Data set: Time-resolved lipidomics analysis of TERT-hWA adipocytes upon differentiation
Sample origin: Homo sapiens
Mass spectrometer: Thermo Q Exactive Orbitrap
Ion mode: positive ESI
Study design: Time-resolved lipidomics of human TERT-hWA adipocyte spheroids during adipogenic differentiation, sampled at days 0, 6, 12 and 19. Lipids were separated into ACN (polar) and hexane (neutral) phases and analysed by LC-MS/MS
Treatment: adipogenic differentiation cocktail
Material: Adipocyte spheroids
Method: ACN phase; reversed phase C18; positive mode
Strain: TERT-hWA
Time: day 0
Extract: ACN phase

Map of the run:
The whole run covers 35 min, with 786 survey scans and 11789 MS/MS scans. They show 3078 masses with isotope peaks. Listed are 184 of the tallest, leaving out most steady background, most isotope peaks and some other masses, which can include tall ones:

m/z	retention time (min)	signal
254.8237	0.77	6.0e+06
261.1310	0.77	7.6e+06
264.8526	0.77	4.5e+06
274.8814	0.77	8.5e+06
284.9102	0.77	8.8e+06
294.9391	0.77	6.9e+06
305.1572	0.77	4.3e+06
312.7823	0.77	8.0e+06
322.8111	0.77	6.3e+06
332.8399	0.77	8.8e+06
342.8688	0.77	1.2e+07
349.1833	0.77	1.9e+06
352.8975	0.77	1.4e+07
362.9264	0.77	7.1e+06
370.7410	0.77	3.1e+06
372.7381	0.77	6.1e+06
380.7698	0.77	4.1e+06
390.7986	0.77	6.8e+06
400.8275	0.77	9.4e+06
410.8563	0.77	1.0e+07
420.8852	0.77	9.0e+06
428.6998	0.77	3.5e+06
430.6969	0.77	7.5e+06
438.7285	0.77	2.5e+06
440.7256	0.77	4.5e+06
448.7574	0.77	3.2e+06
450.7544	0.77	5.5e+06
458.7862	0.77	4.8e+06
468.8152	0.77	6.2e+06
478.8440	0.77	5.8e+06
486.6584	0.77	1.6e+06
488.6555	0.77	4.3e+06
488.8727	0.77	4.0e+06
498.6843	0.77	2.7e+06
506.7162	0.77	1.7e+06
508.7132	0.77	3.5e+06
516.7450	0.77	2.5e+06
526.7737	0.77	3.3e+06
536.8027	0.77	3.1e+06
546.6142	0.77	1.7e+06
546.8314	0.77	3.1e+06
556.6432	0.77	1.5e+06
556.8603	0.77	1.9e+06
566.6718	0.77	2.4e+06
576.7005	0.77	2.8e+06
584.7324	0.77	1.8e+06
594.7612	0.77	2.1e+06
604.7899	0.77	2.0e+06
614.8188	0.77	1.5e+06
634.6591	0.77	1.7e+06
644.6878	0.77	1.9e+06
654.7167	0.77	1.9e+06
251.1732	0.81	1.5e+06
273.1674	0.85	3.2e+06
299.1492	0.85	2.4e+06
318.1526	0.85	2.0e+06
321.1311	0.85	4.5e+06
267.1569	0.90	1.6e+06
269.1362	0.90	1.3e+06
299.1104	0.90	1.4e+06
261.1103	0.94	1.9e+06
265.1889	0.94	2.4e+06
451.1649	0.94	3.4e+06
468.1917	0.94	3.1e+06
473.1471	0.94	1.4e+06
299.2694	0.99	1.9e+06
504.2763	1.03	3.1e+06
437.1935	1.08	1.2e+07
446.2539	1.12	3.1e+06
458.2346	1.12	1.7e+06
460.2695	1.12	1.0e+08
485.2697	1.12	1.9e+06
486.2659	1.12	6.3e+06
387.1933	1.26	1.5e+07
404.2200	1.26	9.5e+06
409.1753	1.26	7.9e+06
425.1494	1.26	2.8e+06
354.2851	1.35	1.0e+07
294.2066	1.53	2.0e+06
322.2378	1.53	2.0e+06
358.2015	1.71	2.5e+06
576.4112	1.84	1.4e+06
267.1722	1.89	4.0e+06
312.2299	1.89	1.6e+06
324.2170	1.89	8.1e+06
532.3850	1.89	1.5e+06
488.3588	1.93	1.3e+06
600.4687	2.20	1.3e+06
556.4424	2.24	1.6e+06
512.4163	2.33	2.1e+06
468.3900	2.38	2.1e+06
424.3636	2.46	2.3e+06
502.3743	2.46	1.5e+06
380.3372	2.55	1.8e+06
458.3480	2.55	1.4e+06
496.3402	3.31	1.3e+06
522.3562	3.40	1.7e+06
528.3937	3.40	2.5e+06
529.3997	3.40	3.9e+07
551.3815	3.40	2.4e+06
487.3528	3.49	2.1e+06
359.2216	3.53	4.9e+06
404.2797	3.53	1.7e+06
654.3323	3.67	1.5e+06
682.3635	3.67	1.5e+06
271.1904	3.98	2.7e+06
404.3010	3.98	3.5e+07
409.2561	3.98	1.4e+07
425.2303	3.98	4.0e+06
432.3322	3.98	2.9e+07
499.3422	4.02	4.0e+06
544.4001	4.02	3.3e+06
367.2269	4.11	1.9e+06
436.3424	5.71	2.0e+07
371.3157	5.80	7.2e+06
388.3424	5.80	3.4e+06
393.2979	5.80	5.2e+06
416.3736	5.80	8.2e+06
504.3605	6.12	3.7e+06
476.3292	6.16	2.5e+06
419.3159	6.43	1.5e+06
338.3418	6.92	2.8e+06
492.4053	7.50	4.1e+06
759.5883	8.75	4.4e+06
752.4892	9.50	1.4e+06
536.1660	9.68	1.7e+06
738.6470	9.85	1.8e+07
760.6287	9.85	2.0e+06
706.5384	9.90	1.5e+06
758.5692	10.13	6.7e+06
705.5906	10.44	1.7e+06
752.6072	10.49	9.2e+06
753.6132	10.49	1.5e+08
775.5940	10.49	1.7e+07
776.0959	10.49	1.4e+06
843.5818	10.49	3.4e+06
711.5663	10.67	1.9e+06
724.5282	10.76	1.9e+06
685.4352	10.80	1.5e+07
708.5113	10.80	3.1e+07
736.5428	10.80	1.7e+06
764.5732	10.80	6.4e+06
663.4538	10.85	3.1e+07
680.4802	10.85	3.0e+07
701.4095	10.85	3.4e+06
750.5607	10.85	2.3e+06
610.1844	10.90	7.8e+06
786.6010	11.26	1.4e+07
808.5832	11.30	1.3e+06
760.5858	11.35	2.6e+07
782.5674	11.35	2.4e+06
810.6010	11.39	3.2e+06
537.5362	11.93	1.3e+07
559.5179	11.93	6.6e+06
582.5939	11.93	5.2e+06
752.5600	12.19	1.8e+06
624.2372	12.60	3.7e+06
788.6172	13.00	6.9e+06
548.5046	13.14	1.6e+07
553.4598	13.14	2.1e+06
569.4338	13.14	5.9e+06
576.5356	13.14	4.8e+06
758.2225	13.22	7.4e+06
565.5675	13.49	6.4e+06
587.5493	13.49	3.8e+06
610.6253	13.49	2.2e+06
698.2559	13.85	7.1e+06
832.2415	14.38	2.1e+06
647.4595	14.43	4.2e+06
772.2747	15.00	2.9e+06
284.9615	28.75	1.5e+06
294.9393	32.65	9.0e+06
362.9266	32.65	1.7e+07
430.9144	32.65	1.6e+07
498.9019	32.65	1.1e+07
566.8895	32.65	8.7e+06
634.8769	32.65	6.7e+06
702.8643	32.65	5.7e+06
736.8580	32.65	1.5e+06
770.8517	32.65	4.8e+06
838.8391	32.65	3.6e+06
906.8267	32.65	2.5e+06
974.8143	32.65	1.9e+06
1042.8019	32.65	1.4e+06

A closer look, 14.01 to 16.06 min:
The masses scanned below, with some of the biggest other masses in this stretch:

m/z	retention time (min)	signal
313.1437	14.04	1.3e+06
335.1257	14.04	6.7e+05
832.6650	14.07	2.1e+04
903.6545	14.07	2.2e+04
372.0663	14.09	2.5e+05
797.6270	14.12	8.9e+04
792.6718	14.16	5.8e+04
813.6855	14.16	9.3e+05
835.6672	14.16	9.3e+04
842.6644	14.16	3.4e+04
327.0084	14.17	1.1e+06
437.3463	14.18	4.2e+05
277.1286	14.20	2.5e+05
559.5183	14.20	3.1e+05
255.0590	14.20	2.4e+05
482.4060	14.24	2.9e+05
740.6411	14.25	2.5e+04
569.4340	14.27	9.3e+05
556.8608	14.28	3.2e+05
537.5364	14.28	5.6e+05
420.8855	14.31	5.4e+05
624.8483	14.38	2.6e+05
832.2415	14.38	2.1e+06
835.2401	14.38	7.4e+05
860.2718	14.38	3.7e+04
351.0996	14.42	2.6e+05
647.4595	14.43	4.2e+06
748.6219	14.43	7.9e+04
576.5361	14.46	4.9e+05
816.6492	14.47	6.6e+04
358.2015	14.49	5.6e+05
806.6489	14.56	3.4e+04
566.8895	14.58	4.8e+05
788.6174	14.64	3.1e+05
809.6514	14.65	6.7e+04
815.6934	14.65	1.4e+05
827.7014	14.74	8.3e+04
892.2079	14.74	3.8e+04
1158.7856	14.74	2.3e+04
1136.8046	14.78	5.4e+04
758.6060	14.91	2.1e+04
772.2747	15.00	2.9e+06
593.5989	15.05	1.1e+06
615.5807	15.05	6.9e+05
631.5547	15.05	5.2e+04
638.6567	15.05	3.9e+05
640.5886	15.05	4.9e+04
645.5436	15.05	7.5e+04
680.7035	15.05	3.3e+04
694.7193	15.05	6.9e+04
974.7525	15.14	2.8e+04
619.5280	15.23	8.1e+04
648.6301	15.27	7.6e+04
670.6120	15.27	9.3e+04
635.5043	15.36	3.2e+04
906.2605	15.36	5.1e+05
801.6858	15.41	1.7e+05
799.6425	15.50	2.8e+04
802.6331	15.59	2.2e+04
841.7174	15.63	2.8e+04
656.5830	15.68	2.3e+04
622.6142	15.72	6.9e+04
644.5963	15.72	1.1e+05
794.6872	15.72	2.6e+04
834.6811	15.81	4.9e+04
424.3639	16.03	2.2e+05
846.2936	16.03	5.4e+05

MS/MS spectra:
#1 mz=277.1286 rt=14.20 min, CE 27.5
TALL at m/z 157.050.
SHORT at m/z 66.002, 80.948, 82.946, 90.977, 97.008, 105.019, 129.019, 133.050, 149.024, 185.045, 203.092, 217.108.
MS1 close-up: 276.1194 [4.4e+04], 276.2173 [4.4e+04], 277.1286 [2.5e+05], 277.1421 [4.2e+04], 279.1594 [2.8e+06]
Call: [M+H]+ of C12H20O7, probably Triethyl citrate, CCOC(=O)CC(O)(CC(=O)OCC)C(=O)OCC.
Ranked candidates for C12H20O7 [M+H]+: Triethyl citrate, CCOC(=O)CC(O)(CC(=O)OCC)C(=O)OCC (88%) | other (12%)
Peak assignments: 217.108 C10H17O5+ loss of C2H4O2 | 157.050 C7H9O4+ | 133.050 C5H9O4+ | 129.019 C5H5O4+

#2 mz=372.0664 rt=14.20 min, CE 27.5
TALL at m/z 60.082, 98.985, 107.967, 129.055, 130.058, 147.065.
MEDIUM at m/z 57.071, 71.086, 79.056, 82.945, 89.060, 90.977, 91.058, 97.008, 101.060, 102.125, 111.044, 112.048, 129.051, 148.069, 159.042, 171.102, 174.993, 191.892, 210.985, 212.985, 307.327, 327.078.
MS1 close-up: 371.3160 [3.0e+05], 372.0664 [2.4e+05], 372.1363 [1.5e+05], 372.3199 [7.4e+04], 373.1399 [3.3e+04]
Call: By mass alone: 171.102 C9H15O3+, 147.065 C6H11O4+, 129.055 C6H9O3+, 111.044 C6H7O2+, 101.060 C5H9O2+, 89.060 C4H9O2+. Formula candidates: C15H19NO6PS+, score 0.21. The spectrum may be mixed.

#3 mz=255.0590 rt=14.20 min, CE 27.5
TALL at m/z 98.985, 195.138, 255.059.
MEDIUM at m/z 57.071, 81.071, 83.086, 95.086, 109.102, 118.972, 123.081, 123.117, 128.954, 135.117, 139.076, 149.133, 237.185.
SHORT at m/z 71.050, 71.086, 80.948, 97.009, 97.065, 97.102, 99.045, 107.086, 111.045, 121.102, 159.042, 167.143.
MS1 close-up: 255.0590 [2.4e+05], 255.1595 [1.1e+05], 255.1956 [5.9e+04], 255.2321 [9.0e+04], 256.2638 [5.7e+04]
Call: By mass alone: 99.045 C5H7O2+. The spectrum may be mixed.

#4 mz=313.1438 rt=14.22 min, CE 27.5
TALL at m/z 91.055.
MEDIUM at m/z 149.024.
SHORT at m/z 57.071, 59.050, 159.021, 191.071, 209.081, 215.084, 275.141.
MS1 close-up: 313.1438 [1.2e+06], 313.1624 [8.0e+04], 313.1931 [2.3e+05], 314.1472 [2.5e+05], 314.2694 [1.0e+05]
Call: Likely Benzyl butyl phthalate, CCCCOC(=O)c1ccccc1C(=O)OCc1ccccc1 or a close isomer (C19H20O4, [M+H]+).
Peak assignments: 209.081 C11H13O4+ | 149.024 C8H5O3+ | 91.055 C7H7+

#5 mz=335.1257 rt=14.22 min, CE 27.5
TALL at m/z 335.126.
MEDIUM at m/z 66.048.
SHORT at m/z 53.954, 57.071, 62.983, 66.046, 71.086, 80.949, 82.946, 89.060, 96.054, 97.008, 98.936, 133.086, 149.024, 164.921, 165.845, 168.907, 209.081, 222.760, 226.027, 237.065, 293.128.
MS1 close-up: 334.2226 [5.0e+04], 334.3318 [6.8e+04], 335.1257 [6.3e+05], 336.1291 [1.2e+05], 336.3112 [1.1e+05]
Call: The ion is C19H20NaO4+. Another ion of the same compound would help confirm this.

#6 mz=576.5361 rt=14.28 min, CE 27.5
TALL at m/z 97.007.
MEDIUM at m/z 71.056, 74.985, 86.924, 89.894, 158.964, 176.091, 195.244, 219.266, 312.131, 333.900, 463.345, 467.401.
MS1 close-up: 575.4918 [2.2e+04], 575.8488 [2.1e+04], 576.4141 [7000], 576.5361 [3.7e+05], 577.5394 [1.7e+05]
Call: Ion formula probably C37H70NO3+. A better scan would help confirm this. Some main peaks are unassigned, so the spectrum may be mixed.

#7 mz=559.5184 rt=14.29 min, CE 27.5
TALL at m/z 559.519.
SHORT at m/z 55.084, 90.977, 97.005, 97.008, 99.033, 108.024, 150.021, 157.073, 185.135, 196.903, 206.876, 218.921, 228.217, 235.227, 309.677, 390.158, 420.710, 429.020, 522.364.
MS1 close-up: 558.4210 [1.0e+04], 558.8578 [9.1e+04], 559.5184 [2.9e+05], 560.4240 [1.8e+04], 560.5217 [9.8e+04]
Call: The ion is C34H68N2NaO2+. Another ion of the same compound would help confirm this.

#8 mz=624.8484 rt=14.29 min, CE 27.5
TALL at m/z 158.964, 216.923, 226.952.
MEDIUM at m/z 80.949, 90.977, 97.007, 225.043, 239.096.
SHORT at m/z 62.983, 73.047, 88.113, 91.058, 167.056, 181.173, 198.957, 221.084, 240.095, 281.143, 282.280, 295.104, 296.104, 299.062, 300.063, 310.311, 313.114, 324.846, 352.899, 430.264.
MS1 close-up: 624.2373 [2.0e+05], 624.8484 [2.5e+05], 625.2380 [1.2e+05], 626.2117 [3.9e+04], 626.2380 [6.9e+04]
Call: Likely inorganic or metal-containing ion.

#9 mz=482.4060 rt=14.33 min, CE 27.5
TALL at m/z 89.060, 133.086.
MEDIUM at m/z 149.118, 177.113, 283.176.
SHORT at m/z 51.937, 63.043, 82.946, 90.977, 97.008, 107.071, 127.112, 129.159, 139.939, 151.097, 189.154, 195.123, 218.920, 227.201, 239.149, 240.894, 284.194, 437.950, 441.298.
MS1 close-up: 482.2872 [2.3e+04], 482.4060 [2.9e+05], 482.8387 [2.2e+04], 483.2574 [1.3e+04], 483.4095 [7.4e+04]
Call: C25H56NO7+; most likely C25H52O7 as [M+NH4]+. No structure assigned.
Ranked candidates for C25H52O7 [M+NH4]+: CCCCCCCCCCCCCOCCOCCOCCOCCOCCOCCO (27%) | CCCCCCCCCCCC(C)OCCOCCOCCOCCOCCOCCO (in silico) (8%) | other (65%)
Peak assignments: 283.176 C12H27O7+ | 239.149 C10H23O6+ | 195.123 C8H19O5+ | 151.097 C6H15O4+ | 149.118 C7H17O3+ | 107.071 C4H11O3+

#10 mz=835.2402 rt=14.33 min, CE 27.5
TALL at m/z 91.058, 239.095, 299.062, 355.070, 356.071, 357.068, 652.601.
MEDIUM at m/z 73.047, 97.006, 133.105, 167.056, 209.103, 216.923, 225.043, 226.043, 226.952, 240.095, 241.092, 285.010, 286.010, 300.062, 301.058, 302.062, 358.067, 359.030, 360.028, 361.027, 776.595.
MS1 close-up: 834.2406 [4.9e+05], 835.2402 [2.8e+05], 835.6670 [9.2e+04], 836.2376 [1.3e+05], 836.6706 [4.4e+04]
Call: Not annotated.

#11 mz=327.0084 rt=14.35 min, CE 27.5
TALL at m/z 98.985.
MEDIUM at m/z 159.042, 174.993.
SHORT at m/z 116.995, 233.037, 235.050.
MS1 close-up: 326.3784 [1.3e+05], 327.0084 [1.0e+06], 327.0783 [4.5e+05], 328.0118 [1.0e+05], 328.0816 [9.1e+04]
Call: Ion formula probably C9H19Cl3O4P+.

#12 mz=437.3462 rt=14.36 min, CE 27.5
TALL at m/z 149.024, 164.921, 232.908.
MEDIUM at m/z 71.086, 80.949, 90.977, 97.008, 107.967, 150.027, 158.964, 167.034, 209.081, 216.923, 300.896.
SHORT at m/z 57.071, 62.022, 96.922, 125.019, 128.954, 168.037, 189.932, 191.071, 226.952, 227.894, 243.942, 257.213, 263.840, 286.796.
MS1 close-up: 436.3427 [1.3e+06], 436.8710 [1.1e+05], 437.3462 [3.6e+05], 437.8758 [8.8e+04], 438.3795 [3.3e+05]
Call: The ion is C26H46NO4+. The selected precursor is its M+1 isotope peak.

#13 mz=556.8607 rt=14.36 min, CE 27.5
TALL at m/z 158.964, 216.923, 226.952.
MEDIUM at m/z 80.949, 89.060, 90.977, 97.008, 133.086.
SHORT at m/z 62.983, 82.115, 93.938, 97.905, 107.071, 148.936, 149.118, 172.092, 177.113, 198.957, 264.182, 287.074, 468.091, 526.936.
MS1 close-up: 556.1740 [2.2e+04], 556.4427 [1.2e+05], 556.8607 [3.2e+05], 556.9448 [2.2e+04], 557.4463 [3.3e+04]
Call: Likely inorganic or metal-containing ion.

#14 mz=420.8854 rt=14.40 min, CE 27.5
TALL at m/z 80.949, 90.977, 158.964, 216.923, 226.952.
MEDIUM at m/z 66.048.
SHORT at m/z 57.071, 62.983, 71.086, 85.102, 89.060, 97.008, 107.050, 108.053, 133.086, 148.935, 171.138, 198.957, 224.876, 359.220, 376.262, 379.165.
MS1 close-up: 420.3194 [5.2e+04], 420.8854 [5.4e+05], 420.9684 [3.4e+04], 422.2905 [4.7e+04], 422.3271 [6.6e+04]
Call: Likely inorganic or metal-containing ion.

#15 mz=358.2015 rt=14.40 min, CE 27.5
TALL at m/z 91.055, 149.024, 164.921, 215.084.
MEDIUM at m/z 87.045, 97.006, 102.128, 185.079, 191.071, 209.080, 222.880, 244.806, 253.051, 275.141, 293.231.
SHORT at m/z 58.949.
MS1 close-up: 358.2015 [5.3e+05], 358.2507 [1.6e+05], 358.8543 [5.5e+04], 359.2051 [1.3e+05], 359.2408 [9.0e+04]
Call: Ion formula probably C21H28NO4+. A better scan would help confirm this.

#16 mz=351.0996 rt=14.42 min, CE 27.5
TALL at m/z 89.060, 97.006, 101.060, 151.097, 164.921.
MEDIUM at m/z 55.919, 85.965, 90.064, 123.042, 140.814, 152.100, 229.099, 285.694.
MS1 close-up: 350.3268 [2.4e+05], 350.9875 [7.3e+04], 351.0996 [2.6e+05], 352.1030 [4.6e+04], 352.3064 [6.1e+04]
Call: The ion is C19H20KO4+. Another ion of the same compound would help confirm this.

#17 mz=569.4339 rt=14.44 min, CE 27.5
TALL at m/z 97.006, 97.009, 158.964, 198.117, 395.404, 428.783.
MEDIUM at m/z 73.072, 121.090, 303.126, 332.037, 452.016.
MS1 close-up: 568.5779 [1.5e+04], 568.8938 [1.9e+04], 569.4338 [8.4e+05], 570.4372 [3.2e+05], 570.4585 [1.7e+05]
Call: The ion is C35H62KO3+. Another ion of the same compound would help confirm this. Some main peaks are unassigned, so the spectrum may be mixed.

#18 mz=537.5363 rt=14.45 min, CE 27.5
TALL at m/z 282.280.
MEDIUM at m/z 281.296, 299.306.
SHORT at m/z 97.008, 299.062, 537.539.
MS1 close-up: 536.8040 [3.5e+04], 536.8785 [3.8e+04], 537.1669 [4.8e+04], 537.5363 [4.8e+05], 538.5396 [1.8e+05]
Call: Likely N-[2-(hexadecanoylamino)ethyl]hexadecanamide, CCCCCCCCCCCCCCCC(=O)NCCNC(=O)CCCCCCCCCCCCCCC or a close isomer (C34H68N2O2, [M+H]+). Class: Fatty Acyls.
Peak assignments: 537.539 C34H69N2O2+ precursor | 299.306 C18H39N2O+ | 282.280 C18H36NO+ | 281.296 C18H37N2+

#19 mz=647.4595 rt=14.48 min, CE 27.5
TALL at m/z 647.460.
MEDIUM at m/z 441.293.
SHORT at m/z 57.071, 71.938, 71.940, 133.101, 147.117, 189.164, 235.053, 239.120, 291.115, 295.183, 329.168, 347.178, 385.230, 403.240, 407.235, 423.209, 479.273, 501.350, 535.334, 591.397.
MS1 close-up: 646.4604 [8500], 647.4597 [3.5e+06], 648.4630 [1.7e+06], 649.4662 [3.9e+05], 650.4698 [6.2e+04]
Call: Tentatively Irgafos 168, CC(C)(C)c1ccc(OP(Oc2ccc(C(C)(C)C)cc2C(C)(C)C)Oc2ccc(C(C)(C)C)cc2C(C)(C)C)c(C(C)(C)C)c1 (C42H63O3P, [M+H]+).
Ranked candidates for C42H63O3P [M+H]+: Irgafos 168, CC(C)(C)c1ccc(OP(Oc2ccc(C(C)(C)C)cc2C(C)(C)C)Oc2ccc(C(C)(C)C)cc2C(C)(C)C)c(C(C)(C)C)c1 (61%) | tris(3,5-ditert-butylphenyl) phosphite, CC(C)(C)c1cc(OP(Oc2cc(C(C)(C)C)cc(C(C)(C)C)c2)Oc2cc(C(C)(C)C)cc(C(C)(C)C)c2)cc(C(C)(C)C)c1 (7%) | other (32%)
Peak assignments: 647.460 C42H64O3P+ precursor | 591.397 C38H56O3P+ loss of C4H8 | 535.334 C34H48O3P+ | 501.350 C31H50O3P+ | 479.273 C30H40O3P+ | 423.209 C26H32O3P+ | 403.240 C24H36O3P+ | 347.178 C20H28O3P+ | 291.115 C16H20O3P+ | 189.164 C14H21+ | 147.117 C11H15+ | 133.101 C10H13+ | 57.071 C4H9+

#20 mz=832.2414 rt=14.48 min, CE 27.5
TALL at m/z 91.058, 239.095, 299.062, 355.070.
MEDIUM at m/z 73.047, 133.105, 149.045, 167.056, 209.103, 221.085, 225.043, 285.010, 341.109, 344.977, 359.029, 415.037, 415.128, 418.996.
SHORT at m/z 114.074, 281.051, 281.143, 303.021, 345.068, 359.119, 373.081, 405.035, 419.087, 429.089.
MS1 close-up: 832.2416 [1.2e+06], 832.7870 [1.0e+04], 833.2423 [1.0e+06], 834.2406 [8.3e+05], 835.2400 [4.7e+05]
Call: Likely siloxane background ion.

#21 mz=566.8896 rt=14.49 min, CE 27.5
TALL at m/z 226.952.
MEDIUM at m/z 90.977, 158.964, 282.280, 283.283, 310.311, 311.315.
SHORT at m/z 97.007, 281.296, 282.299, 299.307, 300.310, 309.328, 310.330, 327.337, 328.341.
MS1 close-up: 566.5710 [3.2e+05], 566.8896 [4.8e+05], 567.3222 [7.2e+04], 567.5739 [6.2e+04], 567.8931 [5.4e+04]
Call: Likely salt cluster ion.

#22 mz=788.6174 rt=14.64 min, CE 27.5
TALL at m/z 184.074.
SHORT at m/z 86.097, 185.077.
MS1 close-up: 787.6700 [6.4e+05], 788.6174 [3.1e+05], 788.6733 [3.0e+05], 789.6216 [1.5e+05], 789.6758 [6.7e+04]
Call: PC 36:1, C44H86NO8P, [M+H]+; phosphatidylcholine by its class-specific fragments. Only the total of carbons and double bonds is known.
Peak assignments: 184.074 C5H15NO4P+ | 86.097 C5H12N+

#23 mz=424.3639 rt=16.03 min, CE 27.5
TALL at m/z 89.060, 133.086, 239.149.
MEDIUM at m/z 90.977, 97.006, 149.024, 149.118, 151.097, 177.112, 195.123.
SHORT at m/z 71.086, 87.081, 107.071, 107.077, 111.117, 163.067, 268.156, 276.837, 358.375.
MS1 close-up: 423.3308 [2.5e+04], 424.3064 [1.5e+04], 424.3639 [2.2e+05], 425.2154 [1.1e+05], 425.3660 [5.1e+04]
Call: Likely Laureth-5, CCCCCCCCCCCCOCCOCCOCCOCCOCCO or a close isomer (C22H46O6, [M+NH4]+). Class: Organooxygen compounds.
Ranked candidates for C22H46O6 [M+NH4]+: Laureth-5, CCCCCCCCCCCCOCCOCCOCCOCCOCCO (48%) | CCCCCCCCCCC(C)OCCOCCOCCOCCOCCO (17%) | CCCCCCCCCC(CC)OCCOCCOCCOCCOCCO (9%) | CCCCCCCC(CCCC)OCCOCCOCCOCCOCCO (4%) | other (22%)
Peak assignments: 239.149 C10H23O6+ | 195.123 C8H19O5+ | 151.097 C6H15O4+ | 149.118 C7H17O3+ | 111.117 C8H15+ | 107.071 C4H11O3+ | 87.081 C5H11O+ | 71.086 C5H11+

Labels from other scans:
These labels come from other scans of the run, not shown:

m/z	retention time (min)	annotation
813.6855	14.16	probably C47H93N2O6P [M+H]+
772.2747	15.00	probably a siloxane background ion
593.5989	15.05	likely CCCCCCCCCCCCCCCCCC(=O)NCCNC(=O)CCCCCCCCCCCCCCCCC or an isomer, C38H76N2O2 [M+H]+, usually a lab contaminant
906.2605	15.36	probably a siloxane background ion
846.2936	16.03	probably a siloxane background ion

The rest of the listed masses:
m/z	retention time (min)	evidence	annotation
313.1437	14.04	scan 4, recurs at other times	likely Benzyl butyl phthalate or an isomer, C19H20O4 [M+H]+, usually a lab contaminant (perhaps background, or a peak's tail)
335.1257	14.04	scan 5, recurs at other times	probably C19H20NaO4+ (perhaps background, or a peak's tail)
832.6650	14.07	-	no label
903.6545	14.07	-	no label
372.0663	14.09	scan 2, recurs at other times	no label (perhaps background, or a peak's tail)
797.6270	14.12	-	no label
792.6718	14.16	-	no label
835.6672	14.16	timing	probably [M+Na]+ of the molecule that gives 813.6855 (C47H93N2O6P)
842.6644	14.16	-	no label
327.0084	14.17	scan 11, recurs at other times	tentatively C9H19Cl3O4P+ (perhaps background, or a peak's tail)
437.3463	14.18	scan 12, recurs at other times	perhaps an isotope peak of C26H46NO4+ (perhaps background, or a peak's tail)
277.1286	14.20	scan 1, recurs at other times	likely Triethyl citrate, C12H20O7 [M+H]+, usually a lab contaminant (perhaps background, or a peak's tail)
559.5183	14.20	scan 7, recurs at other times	probably C34H68N2NaO2+ (perhaps background, or a peak's tail)
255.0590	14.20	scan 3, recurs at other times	no label (perhaps background, or a peak's tail)
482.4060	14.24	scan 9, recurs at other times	probably C25H52O7 [M+NH4]+ (perhaps background, or a peak's tail)
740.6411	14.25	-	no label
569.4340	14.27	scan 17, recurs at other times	probably C35H62KO3+ (the spectrum may be mixed) (perhaps background, or a peak's tail)
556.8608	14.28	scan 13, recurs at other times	probably an inorganic or metal-containing ion (perhaps background, or a peak's tail)
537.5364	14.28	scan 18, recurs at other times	likely N-[2-(hexadecanoylamino)ethyl]hexadecanamide or an isomer, C34H68N2O2 [M+H]+, usually a lab contaminant (perhaps background, or a peak's tail)
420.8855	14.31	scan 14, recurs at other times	probably an inorganic or metal-containing ion (perhaps background, or a peak's tail)
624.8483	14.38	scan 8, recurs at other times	probably an inorganic or metal-containing ion (perhaps background, or a peak's tail)
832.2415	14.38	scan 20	probably a siloxane background ion
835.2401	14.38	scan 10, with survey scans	probably an isotope peak of 832.2415
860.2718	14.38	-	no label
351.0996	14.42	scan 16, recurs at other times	probably C19H20KO4+ (perhaps background, or a peak's tail)
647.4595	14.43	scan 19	tentatively Irgafos 168, C42H63O3P [M+H]+, usually a lab contaminant
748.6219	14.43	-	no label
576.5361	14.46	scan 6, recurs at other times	tentatively C37H70NO3+ (the spectrum may be mixed) (perhaps background, or a peak's tail)
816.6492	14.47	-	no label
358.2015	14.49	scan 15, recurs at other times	tentatively C21H28NO4+ (perhaps background, or a peak's tail)
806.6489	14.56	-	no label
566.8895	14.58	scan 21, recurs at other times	probably a salt cluster ion (perhaps background, or a peak's tail)
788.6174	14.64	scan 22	PC 36:1, C44H86NO8P [M+H]+
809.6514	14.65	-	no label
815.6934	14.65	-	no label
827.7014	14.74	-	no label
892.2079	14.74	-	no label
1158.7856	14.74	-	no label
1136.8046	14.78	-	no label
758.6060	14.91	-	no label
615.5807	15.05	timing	probably [M+Na]+ of the molecule that gives 593.5989 (C38H76N2O2), usually a lab contaminant
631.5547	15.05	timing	probably [M+K]+ of the molecule that gives 593.5989 (C38H76N2O2), usually a lab contaminant
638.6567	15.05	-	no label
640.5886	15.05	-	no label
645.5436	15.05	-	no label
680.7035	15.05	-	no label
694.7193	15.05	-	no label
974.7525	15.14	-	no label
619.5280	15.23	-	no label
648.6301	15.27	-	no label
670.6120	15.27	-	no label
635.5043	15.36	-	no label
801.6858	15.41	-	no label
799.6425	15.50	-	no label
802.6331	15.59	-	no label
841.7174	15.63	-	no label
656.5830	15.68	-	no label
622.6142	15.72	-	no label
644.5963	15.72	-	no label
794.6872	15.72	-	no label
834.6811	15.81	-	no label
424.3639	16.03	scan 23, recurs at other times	likely Laureth-5 or an isomer, C22H46O6 [M+NH4]+, usually a lab contaminant (perhaps background, or a peak's tail)

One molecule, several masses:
- At 14.16 min, 2 masses probably come from one molecule, C47H93N2O6P: 813.6855 [M+H]+ and 835.6672 [M+Na]+.
- At 15.05 min, 3 masses probably come from one molecule, likely CCCCCCCCCCCCCCCCCC(=O)NCCNC(=O)CCCCCCCCCCCCCCCCC or an isomer (C38H76N2O2), usually a lab contaminant: 593.5989 [M+H]+, 615.5807 [M+Na]+ and 631.5547 [M+K]+.